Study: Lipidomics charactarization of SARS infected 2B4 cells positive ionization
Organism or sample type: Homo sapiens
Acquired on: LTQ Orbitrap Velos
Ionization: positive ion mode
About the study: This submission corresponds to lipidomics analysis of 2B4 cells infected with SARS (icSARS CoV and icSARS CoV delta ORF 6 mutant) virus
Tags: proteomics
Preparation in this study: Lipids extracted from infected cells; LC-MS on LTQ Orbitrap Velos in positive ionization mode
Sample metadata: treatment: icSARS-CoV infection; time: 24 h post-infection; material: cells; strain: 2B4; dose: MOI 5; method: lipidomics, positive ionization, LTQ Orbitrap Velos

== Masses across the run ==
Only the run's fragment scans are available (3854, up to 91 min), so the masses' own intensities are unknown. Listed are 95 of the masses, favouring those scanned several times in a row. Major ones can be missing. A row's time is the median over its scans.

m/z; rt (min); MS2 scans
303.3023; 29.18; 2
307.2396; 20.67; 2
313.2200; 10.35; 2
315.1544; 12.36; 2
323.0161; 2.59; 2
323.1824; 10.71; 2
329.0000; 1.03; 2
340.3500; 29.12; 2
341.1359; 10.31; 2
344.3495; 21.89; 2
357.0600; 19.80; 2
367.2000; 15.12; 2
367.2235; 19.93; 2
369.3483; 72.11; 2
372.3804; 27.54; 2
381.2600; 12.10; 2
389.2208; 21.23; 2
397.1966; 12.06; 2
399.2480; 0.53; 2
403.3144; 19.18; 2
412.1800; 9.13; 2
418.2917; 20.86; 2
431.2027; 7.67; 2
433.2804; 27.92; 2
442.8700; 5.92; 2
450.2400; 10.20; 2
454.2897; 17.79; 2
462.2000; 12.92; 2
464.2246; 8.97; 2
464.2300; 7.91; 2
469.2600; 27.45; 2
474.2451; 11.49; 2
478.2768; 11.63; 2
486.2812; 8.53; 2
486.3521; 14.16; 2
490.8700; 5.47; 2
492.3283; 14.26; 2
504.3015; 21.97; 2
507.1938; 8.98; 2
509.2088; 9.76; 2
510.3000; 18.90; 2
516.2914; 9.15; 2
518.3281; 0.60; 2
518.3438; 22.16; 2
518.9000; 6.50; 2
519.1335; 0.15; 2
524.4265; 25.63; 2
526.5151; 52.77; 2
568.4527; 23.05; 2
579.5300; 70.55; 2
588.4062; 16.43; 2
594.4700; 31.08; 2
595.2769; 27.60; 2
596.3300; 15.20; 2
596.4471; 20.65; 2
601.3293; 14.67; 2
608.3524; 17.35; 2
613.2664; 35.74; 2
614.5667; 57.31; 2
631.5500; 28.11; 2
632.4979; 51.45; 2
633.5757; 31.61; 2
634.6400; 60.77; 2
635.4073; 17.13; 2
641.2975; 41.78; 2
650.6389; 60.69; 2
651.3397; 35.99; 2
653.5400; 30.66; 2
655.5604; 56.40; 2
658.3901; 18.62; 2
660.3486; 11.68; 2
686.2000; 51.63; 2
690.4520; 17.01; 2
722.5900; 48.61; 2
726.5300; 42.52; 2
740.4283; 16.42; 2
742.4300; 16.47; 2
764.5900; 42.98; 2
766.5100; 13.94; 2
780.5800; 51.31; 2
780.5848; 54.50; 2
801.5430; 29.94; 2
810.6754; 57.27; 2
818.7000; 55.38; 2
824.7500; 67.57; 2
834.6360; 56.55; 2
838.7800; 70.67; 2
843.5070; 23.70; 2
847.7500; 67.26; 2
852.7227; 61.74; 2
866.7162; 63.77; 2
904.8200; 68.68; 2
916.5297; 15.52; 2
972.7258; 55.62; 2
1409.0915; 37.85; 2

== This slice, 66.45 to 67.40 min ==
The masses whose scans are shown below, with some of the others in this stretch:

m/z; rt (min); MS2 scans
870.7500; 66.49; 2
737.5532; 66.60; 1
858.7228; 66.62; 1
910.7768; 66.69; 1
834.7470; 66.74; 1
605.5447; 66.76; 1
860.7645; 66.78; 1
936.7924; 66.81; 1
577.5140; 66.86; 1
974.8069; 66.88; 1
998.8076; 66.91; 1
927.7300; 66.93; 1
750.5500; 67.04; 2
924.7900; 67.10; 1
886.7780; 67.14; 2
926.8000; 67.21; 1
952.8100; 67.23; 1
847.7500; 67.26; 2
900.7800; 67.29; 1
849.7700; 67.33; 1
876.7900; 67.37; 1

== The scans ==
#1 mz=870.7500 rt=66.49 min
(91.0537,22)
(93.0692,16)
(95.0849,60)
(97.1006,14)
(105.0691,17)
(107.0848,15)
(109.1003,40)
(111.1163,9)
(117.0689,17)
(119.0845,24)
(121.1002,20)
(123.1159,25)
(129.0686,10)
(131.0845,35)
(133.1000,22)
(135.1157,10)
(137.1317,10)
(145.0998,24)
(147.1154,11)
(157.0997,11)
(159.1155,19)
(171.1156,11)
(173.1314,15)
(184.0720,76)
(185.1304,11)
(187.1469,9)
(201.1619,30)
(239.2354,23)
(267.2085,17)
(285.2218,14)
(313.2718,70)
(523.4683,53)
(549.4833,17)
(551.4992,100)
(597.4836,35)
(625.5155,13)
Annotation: Lipid: TG 52:5 (C55H96O6, [M+NH4]+).

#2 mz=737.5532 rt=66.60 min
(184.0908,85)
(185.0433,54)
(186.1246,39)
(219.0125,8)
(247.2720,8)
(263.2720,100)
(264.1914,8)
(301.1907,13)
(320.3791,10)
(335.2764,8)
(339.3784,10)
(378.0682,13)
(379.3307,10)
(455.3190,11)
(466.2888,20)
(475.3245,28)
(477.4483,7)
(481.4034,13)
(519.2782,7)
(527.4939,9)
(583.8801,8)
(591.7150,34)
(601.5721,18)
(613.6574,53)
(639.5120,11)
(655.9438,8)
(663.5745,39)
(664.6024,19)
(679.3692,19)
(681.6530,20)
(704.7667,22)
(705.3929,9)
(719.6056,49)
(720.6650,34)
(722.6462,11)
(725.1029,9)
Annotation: Tentative composition C42H78N2O6P+. A better scan would help confirm this.

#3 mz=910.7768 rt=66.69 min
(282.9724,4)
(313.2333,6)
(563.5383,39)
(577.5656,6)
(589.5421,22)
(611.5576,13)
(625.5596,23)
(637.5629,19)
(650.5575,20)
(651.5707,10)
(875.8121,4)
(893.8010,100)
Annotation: Tentative composition C58H104NO6+.

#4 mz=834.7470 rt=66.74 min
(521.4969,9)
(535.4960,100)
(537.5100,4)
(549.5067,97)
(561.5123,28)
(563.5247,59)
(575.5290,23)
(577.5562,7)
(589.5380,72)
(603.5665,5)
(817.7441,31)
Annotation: Tentative composition C52H100NO6+. A better scan would help confirm this.

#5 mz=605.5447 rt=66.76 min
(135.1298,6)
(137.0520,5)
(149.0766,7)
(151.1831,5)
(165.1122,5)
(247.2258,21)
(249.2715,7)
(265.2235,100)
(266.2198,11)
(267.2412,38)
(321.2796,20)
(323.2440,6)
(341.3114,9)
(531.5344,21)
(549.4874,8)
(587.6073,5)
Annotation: Ion formula C39H73O4+; adduct and structure open. A better scan would help confirm this.

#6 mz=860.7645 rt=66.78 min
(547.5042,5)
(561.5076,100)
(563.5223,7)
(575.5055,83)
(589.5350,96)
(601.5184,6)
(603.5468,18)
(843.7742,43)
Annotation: Ion formula C54H102NO6+; adduct and structure open. Likely class: Glycerolipids. A better scan would help confirm this.

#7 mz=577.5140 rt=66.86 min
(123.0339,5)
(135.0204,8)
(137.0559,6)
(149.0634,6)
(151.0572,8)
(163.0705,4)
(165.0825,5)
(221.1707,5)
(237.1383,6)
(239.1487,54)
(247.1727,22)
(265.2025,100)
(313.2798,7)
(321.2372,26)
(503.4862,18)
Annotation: Tentative composition C37H69O4+. A better scan would help confirm this.

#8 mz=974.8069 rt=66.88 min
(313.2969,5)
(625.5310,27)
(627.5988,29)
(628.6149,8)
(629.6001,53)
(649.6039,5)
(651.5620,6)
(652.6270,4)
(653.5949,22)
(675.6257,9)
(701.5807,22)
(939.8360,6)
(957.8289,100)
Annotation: Tentative composition C63H108NO6+.

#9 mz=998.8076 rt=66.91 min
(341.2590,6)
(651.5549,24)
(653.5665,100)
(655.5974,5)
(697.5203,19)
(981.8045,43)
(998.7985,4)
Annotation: Ion formula C65H108NO6+; adduct and structure open. Likely class: Glycerolipids. A better scan would help confirm this.

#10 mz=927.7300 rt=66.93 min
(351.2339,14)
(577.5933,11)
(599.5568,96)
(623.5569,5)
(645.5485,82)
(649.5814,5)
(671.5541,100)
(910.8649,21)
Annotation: Tentative composition C59H100NaO6+.

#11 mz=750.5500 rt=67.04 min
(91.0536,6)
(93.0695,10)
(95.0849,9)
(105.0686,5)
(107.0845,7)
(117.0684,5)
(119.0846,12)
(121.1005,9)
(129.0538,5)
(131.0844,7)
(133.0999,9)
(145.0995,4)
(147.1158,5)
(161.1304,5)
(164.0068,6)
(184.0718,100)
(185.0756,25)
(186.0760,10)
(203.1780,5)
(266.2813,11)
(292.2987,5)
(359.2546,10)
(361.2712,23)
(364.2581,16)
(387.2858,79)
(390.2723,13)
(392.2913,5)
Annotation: By mass alone: 133.0999 C10H13+, 121.1005 C9H13+, 119.0846 C9H11+, 95.0849 C7H11+, 93.0695 C7H9+. Formula: undetermined. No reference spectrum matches.

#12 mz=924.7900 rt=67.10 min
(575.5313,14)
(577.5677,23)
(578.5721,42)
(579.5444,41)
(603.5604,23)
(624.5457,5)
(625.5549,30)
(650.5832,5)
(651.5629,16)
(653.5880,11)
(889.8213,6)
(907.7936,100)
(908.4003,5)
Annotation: Tentative composition C59H106NO6+. A better scan would help confirm this.

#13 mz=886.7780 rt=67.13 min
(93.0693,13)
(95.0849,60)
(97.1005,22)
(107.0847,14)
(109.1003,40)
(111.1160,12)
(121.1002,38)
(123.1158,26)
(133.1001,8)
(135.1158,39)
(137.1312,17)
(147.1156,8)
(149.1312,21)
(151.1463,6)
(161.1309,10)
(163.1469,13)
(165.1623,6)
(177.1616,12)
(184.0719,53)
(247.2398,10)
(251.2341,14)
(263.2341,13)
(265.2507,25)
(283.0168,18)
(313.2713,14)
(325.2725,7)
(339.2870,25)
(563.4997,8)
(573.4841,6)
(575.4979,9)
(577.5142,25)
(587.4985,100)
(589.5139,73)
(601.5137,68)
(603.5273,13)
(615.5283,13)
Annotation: triacylglycerol; TG 53:4; C56H100O6; [M+NH4]+.

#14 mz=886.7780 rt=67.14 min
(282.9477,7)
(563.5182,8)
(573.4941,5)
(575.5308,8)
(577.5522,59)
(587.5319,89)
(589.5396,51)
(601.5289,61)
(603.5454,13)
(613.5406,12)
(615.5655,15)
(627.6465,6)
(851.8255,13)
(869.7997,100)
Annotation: Tentative composition C56H104NO6+.

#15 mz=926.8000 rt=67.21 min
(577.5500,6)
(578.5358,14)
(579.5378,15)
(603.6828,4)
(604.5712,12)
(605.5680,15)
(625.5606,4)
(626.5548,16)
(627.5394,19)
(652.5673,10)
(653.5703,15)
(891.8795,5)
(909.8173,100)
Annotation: Tentative composition C59H106NO6+. What was isolated is the M+2 isotope of that ion.

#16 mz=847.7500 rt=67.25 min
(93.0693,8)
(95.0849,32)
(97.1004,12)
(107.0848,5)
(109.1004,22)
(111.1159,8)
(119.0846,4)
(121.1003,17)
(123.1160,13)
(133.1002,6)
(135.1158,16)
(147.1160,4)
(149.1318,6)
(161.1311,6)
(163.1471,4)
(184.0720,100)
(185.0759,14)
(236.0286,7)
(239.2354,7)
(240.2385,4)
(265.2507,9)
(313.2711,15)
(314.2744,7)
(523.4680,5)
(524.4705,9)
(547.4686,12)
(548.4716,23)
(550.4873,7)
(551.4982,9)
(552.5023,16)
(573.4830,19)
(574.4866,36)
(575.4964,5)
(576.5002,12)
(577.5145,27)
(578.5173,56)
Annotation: By mass alone: 135.1158 C10H15+, 123.1160 C9H15+, 121.1003 C9H13+, 109.1004 C8H13+, 95.0849 C7H11+. Formula: undetermined. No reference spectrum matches.

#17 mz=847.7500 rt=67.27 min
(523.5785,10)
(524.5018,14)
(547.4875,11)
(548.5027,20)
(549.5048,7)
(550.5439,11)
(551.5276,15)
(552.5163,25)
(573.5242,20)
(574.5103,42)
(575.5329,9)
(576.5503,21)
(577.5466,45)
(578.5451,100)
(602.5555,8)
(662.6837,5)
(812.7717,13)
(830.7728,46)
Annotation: Ion formula C53H100NO6+; adduct and structure open. What was isolated is the M+1 isotope of that ion.

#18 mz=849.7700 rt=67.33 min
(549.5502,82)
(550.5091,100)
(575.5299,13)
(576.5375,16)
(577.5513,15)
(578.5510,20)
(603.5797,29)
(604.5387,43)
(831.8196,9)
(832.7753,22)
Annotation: Tentative composition C53H102NO6+. What was isolated is the M+1 isotope of that ion.

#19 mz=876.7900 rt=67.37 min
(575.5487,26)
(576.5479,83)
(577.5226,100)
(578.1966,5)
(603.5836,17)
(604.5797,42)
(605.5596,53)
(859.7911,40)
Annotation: Ion formula C55H106NO6+; adduct and structure open. A better scan would help confirm this.

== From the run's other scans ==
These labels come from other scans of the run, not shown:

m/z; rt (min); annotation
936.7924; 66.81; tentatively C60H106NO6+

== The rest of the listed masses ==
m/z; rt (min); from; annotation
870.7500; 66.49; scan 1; TG 52:5, C55H96O6 [M+NH4]+
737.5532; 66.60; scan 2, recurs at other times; tentatively C42H78N2O6P+ (perhaps background, or a peak's tail)
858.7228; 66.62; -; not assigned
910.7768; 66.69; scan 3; tentatively C58H104NO6+
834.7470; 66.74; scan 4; tentatively C52H100NO6+
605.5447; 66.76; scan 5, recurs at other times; probably C39H73O4+ (perhaps background, or a peak's tail)
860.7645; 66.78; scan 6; probably C54H102NO6+
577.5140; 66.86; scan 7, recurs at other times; tentatively C37H69O4+ (perhaps background, or a peak's tail)
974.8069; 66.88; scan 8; tentatively C63H108NO6+
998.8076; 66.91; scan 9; probably C65H108NO6+
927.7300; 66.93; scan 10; tentatively C59H100NaO6+
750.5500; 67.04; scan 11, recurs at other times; not assigned (perhaps background, or a peak's tail)
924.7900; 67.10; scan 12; tentatively C59H106NO6+
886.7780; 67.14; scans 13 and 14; TG 53:4, C56H100O6 [M+NH4]+
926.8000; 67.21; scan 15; perhaps an isotope peak of C59H106NO6+
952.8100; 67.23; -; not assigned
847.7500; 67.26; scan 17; perhaps an isotope peak of C53H100NO6+
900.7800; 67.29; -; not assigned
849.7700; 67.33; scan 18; perhaps an isotope peak of C53H102NO6+
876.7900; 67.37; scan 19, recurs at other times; probably C55H106NO6+ (perhaps background, or a peak's tail)